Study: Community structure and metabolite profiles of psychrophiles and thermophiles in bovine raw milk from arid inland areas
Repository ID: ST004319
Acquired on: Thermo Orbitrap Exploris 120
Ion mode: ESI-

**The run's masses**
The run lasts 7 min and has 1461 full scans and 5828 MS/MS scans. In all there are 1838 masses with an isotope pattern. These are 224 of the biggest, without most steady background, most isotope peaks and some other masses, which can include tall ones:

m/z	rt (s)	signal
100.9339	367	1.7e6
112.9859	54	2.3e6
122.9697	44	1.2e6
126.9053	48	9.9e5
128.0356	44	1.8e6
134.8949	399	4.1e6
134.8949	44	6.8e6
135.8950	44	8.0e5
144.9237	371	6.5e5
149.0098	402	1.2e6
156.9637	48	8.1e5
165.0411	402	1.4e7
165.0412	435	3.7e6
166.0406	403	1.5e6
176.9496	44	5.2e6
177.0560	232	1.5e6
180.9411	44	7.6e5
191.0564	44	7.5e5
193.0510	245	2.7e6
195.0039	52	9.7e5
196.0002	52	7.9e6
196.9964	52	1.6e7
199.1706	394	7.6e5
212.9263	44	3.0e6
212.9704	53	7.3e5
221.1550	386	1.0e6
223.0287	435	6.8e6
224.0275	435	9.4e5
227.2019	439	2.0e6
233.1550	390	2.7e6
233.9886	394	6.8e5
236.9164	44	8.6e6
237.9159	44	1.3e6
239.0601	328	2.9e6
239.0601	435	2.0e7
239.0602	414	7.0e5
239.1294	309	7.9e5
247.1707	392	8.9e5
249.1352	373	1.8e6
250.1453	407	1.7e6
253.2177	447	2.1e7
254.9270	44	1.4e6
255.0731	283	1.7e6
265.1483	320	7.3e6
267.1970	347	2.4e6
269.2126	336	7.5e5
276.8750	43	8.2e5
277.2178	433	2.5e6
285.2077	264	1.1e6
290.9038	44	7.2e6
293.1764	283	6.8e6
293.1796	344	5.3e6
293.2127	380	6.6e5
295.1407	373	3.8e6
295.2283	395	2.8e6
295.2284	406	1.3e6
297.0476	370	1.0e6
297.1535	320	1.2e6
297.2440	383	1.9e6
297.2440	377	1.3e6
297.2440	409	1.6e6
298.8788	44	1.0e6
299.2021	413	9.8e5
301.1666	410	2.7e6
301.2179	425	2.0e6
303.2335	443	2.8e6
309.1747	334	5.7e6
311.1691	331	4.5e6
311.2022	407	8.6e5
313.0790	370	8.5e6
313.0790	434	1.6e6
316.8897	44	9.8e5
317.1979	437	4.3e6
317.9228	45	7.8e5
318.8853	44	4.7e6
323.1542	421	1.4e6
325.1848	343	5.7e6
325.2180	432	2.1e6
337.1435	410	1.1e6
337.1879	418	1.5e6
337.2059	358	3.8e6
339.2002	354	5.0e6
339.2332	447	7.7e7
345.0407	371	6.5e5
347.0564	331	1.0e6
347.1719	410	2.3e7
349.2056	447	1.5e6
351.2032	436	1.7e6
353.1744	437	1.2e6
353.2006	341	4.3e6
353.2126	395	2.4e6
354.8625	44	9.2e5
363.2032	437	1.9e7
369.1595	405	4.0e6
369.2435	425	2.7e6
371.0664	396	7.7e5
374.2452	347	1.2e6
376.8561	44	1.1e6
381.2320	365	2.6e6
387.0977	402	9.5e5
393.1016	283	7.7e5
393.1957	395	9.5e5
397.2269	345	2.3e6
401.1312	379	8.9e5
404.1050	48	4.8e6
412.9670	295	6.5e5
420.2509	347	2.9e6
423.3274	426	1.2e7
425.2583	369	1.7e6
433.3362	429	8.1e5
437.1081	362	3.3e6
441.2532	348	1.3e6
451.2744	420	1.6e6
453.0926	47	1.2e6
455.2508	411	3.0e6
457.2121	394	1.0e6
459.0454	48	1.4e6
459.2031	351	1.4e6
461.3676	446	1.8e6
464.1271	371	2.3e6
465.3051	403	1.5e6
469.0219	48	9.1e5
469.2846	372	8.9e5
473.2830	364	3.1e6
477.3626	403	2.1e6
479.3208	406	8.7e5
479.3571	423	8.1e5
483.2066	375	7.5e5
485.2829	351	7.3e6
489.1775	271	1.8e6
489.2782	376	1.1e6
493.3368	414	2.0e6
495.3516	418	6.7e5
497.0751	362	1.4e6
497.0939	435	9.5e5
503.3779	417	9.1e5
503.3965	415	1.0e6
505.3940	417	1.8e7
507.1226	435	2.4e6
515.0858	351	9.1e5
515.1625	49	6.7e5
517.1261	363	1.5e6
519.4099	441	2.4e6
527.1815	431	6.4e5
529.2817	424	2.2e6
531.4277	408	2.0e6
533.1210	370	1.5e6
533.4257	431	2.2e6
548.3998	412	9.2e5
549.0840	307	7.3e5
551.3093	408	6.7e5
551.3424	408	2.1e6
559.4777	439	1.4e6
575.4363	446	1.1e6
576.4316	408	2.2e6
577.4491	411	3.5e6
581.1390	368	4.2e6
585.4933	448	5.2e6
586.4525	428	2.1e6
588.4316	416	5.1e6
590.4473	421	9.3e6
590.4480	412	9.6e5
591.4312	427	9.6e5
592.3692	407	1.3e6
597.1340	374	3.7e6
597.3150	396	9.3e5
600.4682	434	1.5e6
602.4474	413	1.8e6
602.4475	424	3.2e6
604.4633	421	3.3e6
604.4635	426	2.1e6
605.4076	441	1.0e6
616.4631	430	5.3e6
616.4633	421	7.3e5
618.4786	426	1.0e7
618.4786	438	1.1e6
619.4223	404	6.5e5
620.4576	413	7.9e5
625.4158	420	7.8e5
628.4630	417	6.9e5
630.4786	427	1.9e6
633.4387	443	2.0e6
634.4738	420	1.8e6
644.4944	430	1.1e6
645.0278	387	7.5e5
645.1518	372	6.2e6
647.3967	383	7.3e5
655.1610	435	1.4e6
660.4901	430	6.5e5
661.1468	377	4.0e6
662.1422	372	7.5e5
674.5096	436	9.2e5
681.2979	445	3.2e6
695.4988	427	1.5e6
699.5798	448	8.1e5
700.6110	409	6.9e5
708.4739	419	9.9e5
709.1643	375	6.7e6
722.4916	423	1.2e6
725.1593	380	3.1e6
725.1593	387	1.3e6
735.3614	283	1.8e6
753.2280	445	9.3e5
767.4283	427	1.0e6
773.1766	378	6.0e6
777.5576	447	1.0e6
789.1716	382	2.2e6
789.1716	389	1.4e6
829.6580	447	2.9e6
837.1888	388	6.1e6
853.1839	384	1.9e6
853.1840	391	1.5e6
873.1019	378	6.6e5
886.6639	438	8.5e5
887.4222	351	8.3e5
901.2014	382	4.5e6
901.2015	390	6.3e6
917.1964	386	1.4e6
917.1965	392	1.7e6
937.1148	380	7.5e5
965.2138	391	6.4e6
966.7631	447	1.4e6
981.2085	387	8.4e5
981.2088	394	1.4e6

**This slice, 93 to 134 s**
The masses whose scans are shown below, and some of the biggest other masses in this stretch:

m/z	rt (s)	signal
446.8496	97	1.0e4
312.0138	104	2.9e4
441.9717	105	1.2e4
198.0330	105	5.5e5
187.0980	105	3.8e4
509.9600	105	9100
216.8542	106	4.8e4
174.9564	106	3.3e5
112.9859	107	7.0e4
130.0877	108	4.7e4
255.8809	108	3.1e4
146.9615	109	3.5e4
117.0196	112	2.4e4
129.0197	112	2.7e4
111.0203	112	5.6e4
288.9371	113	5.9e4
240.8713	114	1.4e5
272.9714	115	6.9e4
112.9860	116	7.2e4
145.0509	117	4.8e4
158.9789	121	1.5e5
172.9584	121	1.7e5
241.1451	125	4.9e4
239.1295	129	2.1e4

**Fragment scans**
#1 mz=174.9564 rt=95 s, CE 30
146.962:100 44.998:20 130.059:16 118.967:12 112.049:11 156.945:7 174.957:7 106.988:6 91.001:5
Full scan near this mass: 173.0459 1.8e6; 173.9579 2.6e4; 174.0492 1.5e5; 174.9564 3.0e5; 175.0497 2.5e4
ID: Reads as inorganic or metal-containing ion. A better scan would help confirm this.

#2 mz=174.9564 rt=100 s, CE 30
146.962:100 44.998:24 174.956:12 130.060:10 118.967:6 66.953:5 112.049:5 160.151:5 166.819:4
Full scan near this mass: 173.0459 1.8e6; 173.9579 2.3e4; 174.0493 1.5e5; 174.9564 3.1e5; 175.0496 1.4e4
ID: Reads as inorganic or metal-containing ion. A better scan would help confirm this.

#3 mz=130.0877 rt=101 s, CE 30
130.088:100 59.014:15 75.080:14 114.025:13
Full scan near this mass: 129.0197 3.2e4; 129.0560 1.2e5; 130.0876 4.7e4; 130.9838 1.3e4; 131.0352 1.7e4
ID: C6H12NO2-; most likely C6H13NO2 as [M-H]-. No structure assigned.

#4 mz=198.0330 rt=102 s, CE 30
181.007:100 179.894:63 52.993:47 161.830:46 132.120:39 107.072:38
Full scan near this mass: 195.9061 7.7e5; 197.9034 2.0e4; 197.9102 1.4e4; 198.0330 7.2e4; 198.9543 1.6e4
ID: Tentatively Fenclonine, NC(Cc1ccc(Cl)cc1)C(=O)O (C9H10ClNO2, [M-H]-). Some main peaks are unassigned, so the spectrum may be mixed.

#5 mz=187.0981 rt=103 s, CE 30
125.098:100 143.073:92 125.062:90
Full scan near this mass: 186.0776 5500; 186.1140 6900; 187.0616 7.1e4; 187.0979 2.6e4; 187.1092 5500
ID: C9H15O4-; most likely C9H16O4 as [M-H]-. No structure assigned. The spectrum may be mixed.
Candidates for C9H16O4 [M-H]-, with the chance of each: Azelaic acid, O=C(O)CCCCCCCC(=O)O, p=0.12; other, p=0.88
Fragment ions: 125.098 C8H13O- (loss of CH2O3); 125.062 C7H9O2- (loss of C2H6O2)

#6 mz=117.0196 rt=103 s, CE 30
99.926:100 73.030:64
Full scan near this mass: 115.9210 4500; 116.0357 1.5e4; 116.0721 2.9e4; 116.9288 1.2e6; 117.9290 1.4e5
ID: Likely Succinic acid, O=C(O)CCC(=O)O (C4H6O4, [M-H]-). The spectrum may be mixed.

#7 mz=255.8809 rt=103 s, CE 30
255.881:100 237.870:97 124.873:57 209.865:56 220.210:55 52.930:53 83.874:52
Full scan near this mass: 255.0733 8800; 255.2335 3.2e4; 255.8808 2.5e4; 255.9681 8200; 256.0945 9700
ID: Reads as inorganic or metal-containing ion. The spectrum may be mixed.

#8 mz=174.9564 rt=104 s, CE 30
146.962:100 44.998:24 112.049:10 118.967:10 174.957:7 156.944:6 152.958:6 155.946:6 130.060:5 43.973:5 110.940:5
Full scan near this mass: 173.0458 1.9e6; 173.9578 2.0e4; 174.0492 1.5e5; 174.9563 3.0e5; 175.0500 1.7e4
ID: Reads as inorganic or metal-containing ion. A better scan would help confirm this.

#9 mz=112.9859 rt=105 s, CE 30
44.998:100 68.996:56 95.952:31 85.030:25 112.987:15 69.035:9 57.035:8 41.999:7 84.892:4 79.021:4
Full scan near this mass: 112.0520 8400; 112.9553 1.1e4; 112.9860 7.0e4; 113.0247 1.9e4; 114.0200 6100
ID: Ion formula C2F3O2-; adduct and structure open. Some main peaks are unassigned, so the spectrum may be mixed.

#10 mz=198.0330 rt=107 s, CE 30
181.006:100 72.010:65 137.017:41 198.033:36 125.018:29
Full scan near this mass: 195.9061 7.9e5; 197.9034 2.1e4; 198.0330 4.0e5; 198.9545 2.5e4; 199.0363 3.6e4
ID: Ion formula C9H9ClNO2-; adduct and structure open. Likely class: Carboxylic acids and derivatives.
Fragment ions: 198.033 precursor; 181.006 C9H6ClO2- (loss of NH3); 137.017 C8H6Cl- (loss of CH3NO2); 125.018 C7H6Cl- (loss of C2H3NO2); 72.010 C2H2NO2-

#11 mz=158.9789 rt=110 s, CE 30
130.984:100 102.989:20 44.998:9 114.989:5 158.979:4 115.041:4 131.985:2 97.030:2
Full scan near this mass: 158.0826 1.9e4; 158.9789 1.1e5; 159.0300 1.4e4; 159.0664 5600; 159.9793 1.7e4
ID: Likely magnesium adduct ion: MgC3H3O6-.

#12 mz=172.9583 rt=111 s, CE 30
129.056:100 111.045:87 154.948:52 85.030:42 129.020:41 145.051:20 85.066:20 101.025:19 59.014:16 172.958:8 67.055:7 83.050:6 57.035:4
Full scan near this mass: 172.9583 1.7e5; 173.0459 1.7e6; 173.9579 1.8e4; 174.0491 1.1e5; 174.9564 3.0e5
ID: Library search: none. No confident formula. Losses from the precursor: H2O to 154.948. The spectrum may be mixed.

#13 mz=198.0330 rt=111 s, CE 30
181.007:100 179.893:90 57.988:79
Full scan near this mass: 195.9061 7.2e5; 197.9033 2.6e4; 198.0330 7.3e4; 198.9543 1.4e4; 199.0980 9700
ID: [M-H]- of C9H10ClNO2; a weak lead is Fenclonine, NC(Cc1ccc(Cl)cc1)C(=O)O or something close to it.

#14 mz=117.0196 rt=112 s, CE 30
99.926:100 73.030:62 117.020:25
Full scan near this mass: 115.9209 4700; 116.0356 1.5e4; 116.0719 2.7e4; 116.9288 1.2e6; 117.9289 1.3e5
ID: Likely Succinic acid, O=C(O)CCC(=O)O (C4H6O4, [M-H]-). The spectrum may be mixed.

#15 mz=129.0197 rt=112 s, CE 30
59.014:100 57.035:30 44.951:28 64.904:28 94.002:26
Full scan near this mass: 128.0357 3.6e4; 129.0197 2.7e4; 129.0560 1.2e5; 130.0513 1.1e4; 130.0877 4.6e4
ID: C5H5O4-; most likely C5H6O4 as [M-H]-. No structure assigned. The spectrum may be mixed.
Fragment ions: 59.014 C2H3O2- (loss of C3H2O2); 57.035 C3H5O- (loss of C2O3)

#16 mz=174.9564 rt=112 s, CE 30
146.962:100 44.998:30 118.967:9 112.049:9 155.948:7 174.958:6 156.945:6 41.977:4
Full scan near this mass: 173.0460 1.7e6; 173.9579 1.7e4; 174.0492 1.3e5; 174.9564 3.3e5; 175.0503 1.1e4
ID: Reads as inorganic or metal-containing ion. A better scan would help confirm this.

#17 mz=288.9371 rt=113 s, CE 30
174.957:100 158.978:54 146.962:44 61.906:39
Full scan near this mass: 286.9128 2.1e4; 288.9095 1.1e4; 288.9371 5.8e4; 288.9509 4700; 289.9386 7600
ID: Reads as inorganic or metal-containing ion.

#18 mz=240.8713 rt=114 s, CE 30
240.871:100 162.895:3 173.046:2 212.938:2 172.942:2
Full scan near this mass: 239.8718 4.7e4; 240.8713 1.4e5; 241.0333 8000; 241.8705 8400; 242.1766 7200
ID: Reads as inorganic or metal-containing ion.

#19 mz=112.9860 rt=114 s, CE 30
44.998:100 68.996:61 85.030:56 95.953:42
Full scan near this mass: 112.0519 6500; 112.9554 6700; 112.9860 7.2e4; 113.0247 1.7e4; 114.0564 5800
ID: Ion formula C2F3O2-; adduct and structure open. Some main peaks are unassigned, so the spectrum may be mixed.

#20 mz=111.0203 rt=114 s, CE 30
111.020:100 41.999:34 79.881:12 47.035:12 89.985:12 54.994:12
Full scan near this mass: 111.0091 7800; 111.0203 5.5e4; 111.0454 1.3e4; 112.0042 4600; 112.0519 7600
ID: C4H3N2O2-; most likely C4H4N2O2 as [M-H]-. No structure assigned.

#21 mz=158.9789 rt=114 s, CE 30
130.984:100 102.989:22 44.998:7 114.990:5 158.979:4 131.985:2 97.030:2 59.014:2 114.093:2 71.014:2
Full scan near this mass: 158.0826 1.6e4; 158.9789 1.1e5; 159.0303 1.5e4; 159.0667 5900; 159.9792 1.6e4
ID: Likely magnesium adduct ion: MgC3H3O6-.

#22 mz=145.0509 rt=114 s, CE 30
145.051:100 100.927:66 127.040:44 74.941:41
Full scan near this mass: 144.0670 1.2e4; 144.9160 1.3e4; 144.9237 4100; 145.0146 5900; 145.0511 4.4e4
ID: Ion formula C6H9O4-; adduct and structure open.

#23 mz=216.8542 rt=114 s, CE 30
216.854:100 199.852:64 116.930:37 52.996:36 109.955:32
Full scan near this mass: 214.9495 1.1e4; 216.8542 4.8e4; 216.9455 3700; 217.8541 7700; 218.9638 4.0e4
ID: Reads as inorganic or metal-containing ion.

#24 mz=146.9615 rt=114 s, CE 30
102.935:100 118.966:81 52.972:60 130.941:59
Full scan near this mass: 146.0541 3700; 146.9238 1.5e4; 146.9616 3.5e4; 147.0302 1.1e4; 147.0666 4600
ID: Reads as inorganic or metal-containing ion.

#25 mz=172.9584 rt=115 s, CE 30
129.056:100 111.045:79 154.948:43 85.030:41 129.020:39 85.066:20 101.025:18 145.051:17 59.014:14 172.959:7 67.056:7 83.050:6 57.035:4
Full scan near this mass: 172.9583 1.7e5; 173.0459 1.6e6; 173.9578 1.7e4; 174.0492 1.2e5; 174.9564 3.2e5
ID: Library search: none. No confident formula. Losses from the precursor: H2O to 154.948. The spectrum may be mixed.

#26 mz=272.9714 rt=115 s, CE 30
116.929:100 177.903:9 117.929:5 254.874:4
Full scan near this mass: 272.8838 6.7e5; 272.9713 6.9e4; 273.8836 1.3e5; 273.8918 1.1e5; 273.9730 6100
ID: Reads as inorganic or metal-containing ion. The spectrum may be mixed.

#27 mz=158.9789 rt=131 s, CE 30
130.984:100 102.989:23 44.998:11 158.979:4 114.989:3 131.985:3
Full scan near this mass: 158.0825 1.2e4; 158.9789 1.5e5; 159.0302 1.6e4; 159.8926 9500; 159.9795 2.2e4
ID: Likely magnesium adduct ion: MgC3H3O6-.

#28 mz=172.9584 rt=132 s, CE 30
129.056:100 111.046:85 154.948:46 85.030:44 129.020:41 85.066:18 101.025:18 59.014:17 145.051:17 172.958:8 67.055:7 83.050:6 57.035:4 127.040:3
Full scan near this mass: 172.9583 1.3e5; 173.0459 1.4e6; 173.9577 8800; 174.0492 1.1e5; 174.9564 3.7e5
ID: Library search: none. No confident formula. Losses from the precursor: H2O to 154.948. The spectrum may be mixed.

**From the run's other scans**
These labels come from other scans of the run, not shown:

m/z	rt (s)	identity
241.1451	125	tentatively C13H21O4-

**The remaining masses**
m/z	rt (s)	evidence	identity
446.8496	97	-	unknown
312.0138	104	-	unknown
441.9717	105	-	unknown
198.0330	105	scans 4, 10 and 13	tentatively Fenclonine, C9H10ClNO2 [M-H]- (the spectrum may be mixed), often an added standard
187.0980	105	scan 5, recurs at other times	probably C9H16O4 [M-H]- (the spectrum may be mixed) (perhaps background, or a peak's tail)
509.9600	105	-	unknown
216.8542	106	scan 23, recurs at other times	probably an inorganic or metal-containing ion (perhaps background, or a peak's tail)
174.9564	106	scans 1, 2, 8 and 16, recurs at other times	probably an inorganic or metal-containing ion (perhaps background, or a peak's tail)
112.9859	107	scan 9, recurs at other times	probably C2F3O2- (the spectrum may be mixed) (perhaps background, or a peak's tail)
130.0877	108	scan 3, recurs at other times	probably C6H13NO2 [M-H]- (perhaps background, or a peak's tail)
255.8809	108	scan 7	probably an inorganic or metal-containing ion
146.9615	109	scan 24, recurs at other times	probably an inorganic or metal-containing ion (perhaps background, or a peak's tail)
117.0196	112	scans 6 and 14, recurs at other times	likely Succinic acid, C4H6O4 [M-H]- (the spectrum may be mixed) (perhaps background, or a peak's tail)
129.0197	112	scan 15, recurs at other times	probably C5H6O4 [M-H]- (the spectrum may be mixed) (perhaps background, or a peak's tail)
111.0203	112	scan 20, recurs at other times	probably C4H4N2O2 [M-H]- (perhaps background, or a peak's tail)
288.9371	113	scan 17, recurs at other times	probably an inorganic or metal-containing ion (perhaps background, or a peak's tail)
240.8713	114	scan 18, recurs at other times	probably an inorganic or metal-containing ion (perhaps background, or a peak's tail)
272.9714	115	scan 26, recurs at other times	probably an inorganic or metal-containing ion (perhaps background, or a peak's tail)
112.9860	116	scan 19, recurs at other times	probably C2F3O2- (the spectrum may be mixed) (perhaps background, or a peak's tail)
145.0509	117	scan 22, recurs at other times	probably C6H9O4- (perhaps background, or a peak's tail)
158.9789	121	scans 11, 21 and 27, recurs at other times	probably a magnesium adduct ion (perhaps background, or a peak's tail)
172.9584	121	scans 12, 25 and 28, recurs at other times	unknown (perhaps background, or a peak's tail)
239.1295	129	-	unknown